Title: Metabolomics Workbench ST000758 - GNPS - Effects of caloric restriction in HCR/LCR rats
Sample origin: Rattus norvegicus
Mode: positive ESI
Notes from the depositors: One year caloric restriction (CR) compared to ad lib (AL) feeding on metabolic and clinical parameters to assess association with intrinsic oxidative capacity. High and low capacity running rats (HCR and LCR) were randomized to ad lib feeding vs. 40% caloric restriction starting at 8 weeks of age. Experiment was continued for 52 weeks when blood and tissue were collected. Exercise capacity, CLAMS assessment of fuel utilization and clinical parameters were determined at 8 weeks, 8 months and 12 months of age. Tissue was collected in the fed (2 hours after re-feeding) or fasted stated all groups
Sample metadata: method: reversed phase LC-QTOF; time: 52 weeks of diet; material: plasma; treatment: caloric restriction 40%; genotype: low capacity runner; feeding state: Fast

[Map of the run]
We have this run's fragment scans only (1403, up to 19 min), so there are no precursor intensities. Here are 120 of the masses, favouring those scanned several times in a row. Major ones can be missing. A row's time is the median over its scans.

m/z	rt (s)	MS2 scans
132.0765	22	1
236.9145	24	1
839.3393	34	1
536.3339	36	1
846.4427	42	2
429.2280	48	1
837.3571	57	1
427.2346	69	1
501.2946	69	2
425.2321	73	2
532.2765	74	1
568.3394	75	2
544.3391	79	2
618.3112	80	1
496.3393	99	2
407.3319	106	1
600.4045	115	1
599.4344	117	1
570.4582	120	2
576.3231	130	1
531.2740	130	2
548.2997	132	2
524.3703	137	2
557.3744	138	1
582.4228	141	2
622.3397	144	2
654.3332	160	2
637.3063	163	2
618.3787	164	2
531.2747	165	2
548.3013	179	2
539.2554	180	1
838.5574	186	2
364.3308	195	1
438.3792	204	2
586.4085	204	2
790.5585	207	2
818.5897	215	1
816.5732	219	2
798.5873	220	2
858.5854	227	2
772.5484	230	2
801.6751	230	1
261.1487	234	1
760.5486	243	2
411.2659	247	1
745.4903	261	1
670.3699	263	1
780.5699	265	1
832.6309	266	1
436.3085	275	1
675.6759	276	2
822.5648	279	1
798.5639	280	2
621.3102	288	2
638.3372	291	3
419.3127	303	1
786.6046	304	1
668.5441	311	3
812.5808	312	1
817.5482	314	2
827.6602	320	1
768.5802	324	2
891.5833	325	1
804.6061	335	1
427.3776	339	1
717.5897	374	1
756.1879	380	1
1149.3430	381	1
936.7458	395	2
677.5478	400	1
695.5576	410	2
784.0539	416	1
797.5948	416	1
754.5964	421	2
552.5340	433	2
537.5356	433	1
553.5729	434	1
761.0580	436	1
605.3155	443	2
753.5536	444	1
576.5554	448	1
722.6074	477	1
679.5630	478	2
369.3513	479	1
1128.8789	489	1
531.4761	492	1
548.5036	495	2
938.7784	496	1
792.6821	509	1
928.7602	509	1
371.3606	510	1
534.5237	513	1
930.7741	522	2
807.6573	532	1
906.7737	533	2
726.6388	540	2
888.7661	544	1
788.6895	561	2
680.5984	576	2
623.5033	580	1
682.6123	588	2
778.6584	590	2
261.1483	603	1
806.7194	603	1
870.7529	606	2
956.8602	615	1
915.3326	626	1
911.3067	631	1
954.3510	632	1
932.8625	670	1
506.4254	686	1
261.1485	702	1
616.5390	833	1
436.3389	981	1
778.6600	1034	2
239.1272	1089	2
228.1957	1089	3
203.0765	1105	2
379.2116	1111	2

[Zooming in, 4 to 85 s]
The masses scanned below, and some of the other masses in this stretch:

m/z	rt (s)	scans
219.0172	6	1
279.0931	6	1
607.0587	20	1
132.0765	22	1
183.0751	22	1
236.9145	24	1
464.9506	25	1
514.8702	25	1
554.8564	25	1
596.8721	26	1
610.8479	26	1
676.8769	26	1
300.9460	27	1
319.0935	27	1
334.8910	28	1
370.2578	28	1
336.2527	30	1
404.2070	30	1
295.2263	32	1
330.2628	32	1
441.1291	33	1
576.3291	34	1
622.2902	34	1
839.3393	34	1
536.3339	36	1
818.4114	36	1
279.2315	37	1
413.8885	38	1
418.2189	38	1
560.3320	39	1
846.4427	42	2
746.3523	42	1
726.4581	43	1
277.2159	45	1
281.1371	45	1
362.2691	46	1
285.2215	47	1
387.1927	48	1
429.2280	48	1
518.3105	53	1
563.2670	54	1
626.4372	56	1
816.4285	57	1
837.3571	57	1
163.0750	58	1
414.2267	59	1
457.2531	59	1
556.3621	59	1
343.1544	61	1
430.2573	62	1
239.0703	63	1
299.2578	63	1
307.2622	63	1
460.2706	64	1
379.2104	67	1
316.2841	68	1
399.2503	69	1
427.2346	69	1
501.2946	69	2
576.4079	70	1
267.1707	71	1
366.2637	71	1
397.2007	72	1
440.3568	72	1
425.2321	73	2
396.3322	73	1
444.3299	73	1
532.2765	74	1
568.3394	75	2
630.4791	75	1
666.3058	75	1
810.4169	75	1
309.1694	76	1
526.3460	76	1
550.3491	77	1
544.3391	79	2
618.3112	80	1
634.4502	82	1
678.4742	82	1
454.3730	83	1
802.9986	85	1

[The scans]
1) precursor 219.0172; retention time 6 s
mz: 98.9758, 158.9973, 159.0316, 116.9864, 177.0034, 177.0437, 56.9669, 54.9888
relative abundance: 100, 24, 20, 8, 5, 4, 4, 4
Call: Likely metal adduct ion.

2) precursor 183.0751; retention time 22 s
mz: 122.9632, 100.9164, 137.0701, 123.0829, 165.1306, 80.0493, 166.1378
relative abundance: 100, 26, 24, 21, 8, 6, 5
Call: Precursor loses CH2O2 to 137.0701. By mass alone: 80.0493 C5H6N+.

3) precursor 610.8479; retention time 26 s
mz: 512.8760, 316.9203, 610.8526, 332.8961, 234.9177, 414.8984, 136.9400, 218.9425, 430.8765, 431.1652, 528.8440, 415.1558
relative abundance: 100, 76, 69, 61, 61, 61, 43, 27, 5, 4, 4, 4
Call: Likely inorganic or metal-containing ion.

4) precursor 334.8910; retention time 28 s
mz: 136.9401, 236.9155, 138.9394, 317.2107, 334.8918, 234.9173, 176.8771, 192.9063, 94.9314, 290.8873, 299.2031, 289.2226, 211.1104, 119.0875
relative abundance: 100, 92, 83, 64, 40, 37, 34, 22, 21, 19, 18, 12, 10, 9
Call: Likely inorganic or metal-containing ion.

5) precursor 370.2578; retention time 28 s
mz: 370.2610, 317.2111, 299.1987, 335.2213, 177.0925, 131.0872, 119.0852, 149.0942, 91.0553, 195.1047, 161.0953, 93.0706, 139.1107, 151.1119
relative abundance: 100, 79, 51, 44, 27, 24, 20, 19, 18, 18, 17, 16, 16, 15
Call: Ion formula C20H36NO5+; adduct and structure open.
Peak assignments: m/z 91.0553 C7H7+; m/z 93.0706 C7H9+; m/z 119.0852 C9H11+; m/z 151.1119 C10H15O+; m/z 195.1047 C14H13N+•; m/z 317.2111 C20H29O3+; m/z 335.2213 C20H31O4+; m/z 370.2610 precursor

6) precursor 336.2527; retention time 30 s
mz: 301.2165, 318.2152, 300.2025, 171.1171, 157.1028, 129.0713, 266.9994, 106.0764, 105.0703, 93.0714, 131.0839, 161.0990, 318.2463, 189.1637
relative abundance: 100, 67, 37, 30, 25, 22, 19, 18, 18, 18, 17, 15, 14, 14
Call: Likely formula C20H30O3 ([M+NH4]+, ion C20H34NO3+).

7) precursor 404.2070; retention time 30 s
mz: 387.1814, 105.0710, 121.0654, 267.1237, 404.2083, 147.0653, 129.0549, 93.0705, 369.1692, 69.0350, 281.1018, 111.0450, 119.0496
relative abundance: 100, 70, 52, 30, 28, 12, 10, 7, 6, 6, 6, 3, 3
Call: Likely formula C22H26O6 ([M+NH4]+, ion C22H30NO6+).
Peak assignments: m/z 93.0705 C7H9+; m/z 105.0710 C8H9+; m/z 121.0654 C8H9O+; m/z 129.0549 C6H9O3+; m/z 147.0653 C6H11O4+; m/z 267.1237 C14H19O5+; m/z 281.1018 C14H17O6+; m/z 369.1692 C22H25O5+; m/z 387.1814 C22H27O6+; m/z 404.2083 precursor
Candidates for C22H26O6 [M+NH4]+, with the chance of each: Cc1ccc(C2OC3COC(c4ccc(C)cc4)OC3C(C(O)CO)O2)cc1, p=0.47; Cc1cccc(C2OC3COC(c4cccc(C)c4)OC3C(C(O)CO)O2)c1, p=0.06; Cc1ccccc1C1OC2COC(c3ccccc3C)OC2C(C(O)CO)O1, p=0.05; Cc1ccc(C2OCC(C3OC(c4ccc(C)cc4)OC3C(O)CO)O2)cc1, p=0.04; none of these, p=0.38

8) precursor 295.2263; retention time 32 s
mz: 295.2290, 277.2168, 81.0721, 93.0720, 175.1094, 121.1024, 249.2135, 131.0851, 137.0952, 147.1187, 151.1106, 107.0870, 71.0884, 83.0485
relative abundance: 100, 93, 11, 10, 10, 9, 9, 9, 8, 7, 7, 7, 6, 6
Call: Ion formula C18H31O3+; adduct and structure open.
Peak assignments: m/z 83.0485 C5H7O+; m/z 121.1024 C9H13+; m/z 131.0851 C10H11+; m/z 277.2168 C18H29O2+; m/z 295.2290 precursor

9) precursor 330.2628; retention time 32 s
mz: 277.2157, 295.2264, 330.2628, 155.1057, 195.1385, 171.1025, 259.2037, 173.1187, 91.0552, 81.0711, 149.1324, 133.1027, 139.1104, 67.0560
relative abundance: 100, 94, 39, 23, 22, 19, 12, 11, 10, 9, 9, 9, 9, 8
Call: Likely formula C18H32O4 ([M+NH4]+, ion C18H36NO4+).
Peak assignments: m/z 91.0552 C7H7+; m/z 149.1324 C11H17+; m/z 171.1025 C9H15O3+; m/z 277.2157 C18H29O2+; m/z 295.2264 C18H31O3+; m/z 330.2628 precursor

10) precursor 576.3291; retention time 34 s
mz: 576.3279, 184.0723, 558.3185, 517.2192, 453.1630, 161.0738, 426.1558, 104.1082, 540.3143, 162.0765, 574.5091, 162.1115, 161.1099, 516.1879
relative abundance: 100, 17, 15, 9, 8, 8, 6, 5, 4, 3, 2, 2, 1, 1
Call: Ion formula C28H51NO9P+; adduct and structure open.
Peak assignments: m/z 558.3185 C28H49NO8P+; m/z 576.3279 precursor

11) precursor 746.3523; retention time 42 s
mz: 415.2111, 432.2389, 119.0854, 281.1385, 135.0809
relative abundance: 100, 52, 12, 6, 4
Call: Tentative formulas, best first: C43H56NO6S2+, score 0.31; C42H52NO11+, score 0.29. By mass alone: 119.0854 C9H11+.

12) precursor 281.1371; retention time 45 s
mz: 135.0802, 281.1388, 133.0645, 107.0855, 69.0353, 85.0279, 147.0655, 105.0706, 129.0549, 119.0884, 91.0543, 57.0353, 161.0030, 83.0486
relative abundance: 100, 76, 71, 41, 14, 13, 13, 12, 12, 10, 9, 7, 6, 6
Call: Ion formula C15H21O5+; adduct and structure open.
Peak assignments: m/z 83.0486 C5H7O+; m/z 85.0279 C4H5O2+; m/z 91.0543 C7H7+; m/z 105.0706 C8H9+; m/z 107.0855 C8H11+; m/z 129.0549 C6H9O3+; m/z 133.0645 C9H9O+; m/z 135.0802 C9H11O+; m/z 147.0655 C6H11O4+; m/z 281.1388 precursor

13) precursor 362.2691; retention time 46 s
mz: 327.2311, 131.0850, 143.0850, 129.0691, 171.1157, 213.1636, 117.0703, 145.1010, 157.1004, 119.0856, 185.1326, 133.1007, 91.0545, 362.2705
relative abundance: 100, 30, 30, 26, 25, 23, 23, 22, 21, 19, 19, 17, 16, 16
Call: Best ion formula, uncertain: C22H36NO3+.
Peak assignments: m/z 91.0545 C7H7+; m/z 117.0703 C9H9+; m/z 119.0856 C9H11+; m/z 129.0691 C10H9+; m/z 131.0850 C10H11+; m/z 133.1007 C10H13+; m/z 143.0850 C11H11+; m/z 145.1010 C11H13+; m/z 185.1326 C14H17+; m/z 213.1636 C16H21+; m/z 327.2311 C22H31O2+; m/z 362.2705 precursor

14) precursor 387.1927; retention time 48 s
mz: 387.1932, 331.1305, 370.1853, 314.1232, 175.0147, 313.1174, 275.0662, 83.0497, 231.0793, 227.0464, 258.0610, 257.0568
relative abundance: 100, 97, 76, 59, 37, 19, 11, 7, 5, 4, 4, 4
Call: Precursor loses C4H8 to 331.1305. By mass alone: 83.0497 C5H7O+.

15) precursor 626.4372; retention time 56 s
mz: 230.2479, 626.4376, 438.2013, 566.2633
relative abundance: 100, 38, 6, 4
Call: Tentative formulas, best first: C31H65NO9P+, score 0.12.

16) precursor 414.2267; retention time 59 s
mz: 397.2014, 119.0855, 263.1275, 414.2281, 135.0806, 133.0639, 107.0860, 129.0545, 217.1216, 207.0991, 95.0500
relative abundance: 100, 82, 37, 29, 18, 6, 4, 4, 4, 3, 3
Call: Ion formula C24H32NO5+; adduct and structure open.
Peak assignments: m/z 107.0860 C8H11+; m/z 119.0855 C9H11+; m/z 135.0806 C9H11O+; m/z 263.1275 C15H19O4+; m/z 397.2014 C24H29O5+; m/z 414.2281 precursor

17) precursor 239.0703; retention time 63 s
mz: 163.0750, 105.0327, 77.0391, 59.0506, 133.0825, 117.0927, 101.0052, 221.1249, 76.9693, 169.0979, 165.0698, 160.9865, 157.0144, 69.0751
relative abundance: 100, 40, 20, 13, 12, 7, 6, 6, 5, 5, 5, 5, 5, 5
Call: Best ion formula, uncertain: C15H11O3+. This spectrum alone may not be enough to confirm it.

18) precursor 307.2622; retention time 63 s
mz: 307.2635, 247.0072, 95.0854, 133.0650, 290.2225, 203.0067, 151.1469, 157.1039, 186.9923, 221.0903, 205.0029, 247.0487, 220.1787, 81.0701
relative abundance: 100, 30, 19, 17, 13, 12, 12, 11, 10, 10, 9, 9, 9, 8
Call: Best ion formula, uncertain: C20H35O2+.

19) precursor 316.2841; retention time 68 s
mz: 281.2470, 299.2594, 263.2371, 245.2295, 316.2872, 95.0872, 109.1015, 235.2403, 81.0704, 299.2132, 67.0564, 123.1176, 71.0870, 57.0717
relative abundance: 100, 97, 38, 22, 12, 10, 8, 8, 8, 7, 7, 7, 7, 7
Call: Likely formula C18H34O3 ([M+NH4]+, ion C18H38NO3+). Class: Fatty Acyls.
Peak assignments: m/z 81.0704 C6H9+; m/z 109.1015 C8H13+; m/z 123.1176 C9H15+; m/z 263.2371 C18H31O+; m/z 281.2470 C18H33O2+; m/z 299.2594 C18H35O3+; m/z 316.2872 precursor
Candidates for C18H34O3 [M+NH4]+, with the chance of each: 10-Oxooctadecanoic acid, CCCCCCCCC(=O)CCCCCCCCC(=O)O, p=0.19; FA 18:1+1O, CCCCCCCCC1OC1CCCCCCCC(=O)O, p=0.13; 9-Oxooctadecanoic acid, CCCCCCCCCC(=O)CCCCCCCC(=O)O, p=0.10; 8-oxo-octadecanoic acid, CCCCCCCCCCC(=O)CCCCCCC(=O)O, p=0.03; 12-Oxooctadecanoic acid, CCCCCCC(=O)CCCCCCCCCCC(=O)O, p=0.03; none of these, p=0.52

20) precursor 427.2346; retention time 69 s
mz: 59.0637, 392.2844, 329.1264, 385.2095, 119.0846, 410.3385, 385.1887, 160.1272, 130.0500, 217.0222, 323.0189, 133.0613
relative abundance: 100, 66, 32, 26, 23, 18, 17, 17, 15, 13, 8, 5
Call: Precursor loses C3H6 to 385.1887. By mass alone: 130.0500 C5H8NO3+.

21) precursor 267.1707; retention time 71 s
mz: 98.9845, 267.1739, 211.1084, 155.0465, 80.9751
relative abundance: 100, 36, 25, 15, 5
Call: Tributyl phosphate, CCCCOP(=O)(OCCCC)OCCCC; C12H27O4P, [M+H]+. No standard was run. Class: Organic phosphoric acids and derivatives.
Peak assignments: m/z 98.9845 H4O4P+; m/z 155.0465 C4H12O4P+; m/z 267.1739 precursor
Candidates for C12H27O4P [M+H]+, with the chance of each: Tributyl phosphate, CCCCOP(=O)(OCCCC)OCCCC, p=0.92; none of these, p=0.08

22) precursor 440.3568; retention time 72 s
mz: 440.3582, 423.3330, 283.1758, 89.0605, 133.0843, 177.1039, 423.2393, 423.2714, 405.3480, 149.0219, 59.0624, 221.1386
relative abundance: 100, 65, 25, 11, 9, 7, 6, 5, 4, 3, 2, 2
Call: Tentatively CCCCCCCCCCOCCOCCOCCOCCOCCOCCO or a related isomer (C22H46O7, [M+NH4]+). Class: Organooxygen compounds. A better scan would help confirm this.
Peak assignments: m/z 89.0605 C4H9O2+; m/z 283.1758 C12H27O7+; m/z 423.3330 C22H47O7+; m/z 440.3582 precursor

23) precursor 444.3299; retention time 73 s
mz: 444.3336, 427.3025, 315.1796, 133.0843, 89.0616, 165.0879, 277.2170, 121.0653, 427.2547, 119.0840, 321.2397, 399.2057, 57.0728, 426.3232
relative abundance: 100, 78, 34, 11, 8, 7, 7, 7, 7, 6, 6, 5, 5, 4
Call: Ion formula C24H46NO6+; adduct and structure open. A better scan would help confirm this.

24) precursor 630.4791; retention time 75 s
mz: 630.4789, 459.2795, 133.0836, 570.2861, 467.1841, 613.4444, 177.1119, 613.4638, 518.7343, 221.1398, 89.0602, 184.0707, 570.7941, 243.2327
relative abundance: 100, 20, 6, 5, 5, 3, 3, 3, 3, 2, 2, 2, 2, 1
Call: Likely formula C31H64O11 ([M+NH4]+, ion C31H68NO11+). Class: Organooxygen compounds.
Peak assignments: m/z 89.0602 C4H9O2+; m/z 177.1119 C8H17O4+; m/z 221.1398 C10H21O5+; m/z 243.2327 C15H31O2+; m/z 459.2795 C20H43O11+; m/z 630.4789 precursor

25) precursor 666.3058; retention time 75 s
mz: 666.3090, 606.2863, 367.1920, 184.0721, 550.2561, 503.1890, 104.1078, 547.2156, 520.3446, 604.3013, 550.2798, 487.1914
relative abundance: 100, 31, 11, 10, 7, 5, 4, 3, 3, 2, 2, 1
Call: Precursor loses C2H4O2 to 606.2863. By mass alone: 104.1078 C5H14NO+.

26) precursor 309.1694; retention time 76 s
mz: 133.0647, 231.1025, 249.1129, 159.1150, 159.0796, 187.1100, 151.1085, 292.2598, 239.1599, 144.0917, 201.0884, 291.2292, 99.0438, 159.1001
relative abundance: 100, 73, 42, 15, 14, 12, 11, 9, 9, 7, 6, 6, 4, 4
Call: Best ion formula, uncertain: C17H25O5+. A better scan would help confirm this.
Peak assignments: m/z 99.0438 C5H7O2+; m/z 133.0647 C9H9O+; m/z 231.1025 C14H15O3+; m/z 249.1129 C14H17O4+

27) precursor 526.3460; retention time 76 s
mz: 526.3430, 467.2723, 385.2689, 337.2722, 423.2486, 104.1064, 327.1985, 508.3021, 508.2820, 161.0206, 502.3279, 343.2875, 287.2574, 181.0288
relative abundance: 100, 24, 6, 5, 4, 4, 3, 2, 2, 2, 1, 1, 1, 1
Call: Precursor loses C3H9N to 467.2723. By mass alone: 104.1064 C5H14NO+. Commonly read as 104.1064 (choline), though other structures fit.

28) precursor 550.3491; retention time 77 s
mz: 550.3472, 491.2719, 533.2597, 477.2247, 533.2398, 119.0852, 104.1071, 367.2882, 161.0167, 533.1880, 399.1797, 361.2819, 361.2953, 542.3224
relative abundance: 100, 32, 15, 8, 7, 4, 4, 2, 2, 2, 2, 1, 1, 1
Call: By mass alone: 119.0852 C9H11+, 104.1071 C5H14NO+.

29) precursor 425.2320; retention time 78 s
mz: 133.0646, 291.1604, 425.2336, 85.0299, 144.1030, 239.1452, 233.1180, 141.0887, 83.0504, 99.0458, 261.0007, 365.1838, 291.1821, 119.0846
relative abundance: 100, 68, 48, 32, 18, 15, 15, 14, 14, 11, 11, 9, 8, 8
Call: Best ion formula, uncertain: C26H33O5+. A better scan would help confirm this.
Peak assignments: m/z 133.0646 C9H9O+; m/z 233.1180 C14H17O3+; m/z 291.1604 C17H23O4+; m/z 425.2336 precursor

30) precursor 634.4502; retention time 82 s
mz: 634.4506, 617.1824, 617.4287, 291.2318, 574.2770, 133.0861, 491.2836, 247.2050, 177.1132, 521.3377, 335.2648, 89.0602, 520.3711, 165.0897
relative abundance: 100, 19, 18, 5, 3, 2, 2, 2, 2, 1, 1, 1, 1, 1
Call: Ion formula C33H64NO10+; adduct and structure open. Class: Phenol ethers.
Peak assignments: m/z 89.0602 C4H9O2+; m/z 133.0861 C6H13O3+; m/z 177.1132 C8H17O4+; m/z 247.2050 C17H27O+; m/z 291.2318 C19H31O2+; m/z 491.2836 C24H43O10+; m/z 617.4287 C33H61O10+; m/z 634.4506 precursor

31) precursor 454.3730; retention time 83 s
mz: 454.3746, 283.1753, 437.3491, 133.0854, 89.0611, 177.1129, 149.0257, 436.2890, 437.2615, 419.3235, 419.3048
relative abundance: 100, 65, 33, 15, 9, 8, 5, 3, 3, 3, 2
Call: Tentatively CCCCCCCCCCCOCCOCCOCCOCCOCCOCCO or a related isomer (C23H48O7, [M+NH4]+). Class: Organooxygen compounds.
Peak assignments: m/z 133.0854 C6H13O3+; m/z 177.1129 C8H17O4+; m/z 283.1753 C12H27O7+; m/z 437.3491 C23H49O7+; m/z 454.3746 precursor
Candidates for C23H48O7 [M+NH4]+, with the chance of each: CCCCCCCCCCCOCCOCCOCCOCCOCCOCCO, p=0.39; CCCCCCCCCC(C)OCCOCCOCCOCCOCCOCCO (in silico), p=0.03; none of these, p=0.58

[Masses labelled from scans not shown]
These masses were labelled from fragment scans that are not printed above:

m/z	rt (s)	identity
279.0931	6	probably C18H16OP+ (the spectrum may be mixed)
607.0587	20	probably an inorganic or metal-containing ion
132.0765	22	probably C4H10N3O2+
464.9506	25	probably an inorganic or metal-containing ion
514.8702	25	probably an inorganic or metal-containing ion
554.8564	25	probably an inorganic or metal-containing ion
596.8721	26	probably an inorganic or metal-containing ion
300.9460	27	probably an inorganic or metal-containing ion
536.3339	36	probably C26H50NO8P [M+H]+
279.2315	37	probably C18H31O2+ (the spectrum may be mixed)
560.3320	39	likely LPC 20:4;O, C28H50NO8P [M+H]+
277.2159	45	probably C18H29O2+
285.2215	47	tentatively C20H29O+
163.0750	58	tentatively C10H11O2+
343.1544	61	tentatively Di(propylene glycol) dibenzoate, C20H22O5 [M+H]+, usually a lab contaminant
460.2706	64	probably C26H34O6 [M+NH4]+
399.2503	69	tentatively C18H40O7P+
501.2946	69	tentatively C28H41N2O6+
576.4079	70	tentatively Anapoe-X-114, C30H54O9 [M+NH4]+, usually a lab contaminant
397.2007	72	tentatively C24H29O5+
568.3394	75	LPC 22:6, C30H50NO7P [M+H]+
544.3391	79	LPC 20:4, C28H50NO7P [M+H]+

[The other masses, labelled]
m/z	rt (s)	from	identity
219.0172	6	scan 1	probably a metal adduct ion
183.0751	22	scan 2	unlabelled
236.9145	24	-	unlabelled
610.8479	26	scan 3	probably an inorganic or metal-containing ion
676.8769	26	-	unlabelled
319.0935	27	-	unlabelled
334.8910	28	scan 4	probably an inorganic or metal-containing ion
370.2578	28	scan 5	C20H36NO5+
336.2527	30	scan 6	probably C20H30O3 [M+NH4]+
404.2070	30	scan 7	probably C22H26O6 [M+NH4]+
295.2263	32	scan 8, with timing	probably [M+H-H2O]+ of the molecule that gives 330.2628 (C18H32O4)
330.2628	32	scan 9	probably C18H32O4 [M+NH4]+
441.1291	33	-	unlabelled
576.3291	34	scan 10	C28H51NO9P+
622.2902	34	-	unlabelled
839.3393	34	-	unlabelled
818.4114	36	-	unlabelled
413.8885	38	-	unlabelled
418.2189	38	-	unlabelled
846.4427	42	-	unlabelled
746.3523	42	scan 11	unlabelled
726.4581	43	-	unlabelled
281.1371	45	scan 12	C15H21O5+
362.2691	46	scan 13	tentatively C22H36NO3+
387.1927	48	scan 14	unlabelled
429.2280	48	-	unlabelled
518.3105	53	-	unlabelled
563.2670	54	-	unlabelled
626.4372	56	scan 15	unlabelled
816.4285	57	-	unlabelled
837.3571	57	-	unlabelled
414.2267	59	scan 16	C24H32NO5+
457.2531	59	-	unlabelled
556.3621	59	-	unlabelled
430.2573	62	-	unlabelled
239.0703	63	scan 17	tentatively C15H11O3+
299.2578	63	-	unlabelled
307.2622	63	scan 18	tentatively C20H35O2+
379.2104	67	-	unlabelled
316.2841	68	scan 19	probably C18H34O3 [M+NH4]+
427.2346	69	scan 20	unlabelled
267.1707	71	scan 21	Tributyl phosphate, C12H27O4P [M+H]+, usually a lab contaminant
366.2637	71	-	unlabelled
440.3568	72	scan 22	tentatively CCCCCCCCCCOCCOCCOCCOCCOCCOCCO or an isomer, C22H46O7 [M+NH4]+, usually a lab contaminant
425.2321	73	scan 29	tentatively C26H33O5+
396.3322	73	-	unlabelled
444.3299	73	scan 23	probably C24H46NO6+
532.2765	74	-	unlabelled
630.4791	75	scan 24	probably C31H64O11 [M+NH4]+
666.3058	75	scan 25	unlabelled
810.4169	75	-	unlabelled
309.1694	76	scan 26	tentatively C17H25O5+
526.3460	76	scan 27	unlabelled
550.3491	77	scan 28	unlabelled
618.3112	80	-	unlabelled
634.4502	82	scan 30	C33H64NO10+
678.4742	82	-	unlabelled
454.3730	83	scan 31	tentatively CCCCCCCCCCCOCCOCCOCCOCCOCCOCCO or an isomer, C23H48O7 [M+NH4]+, usually a lab contaminant
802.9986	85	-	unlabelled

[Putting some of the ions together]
- At 32 s, 2 masses probably come from one molecule, C18H32O4: 330.2628 [M+NH4]+ and 295.2263 [M+H-H2O]+.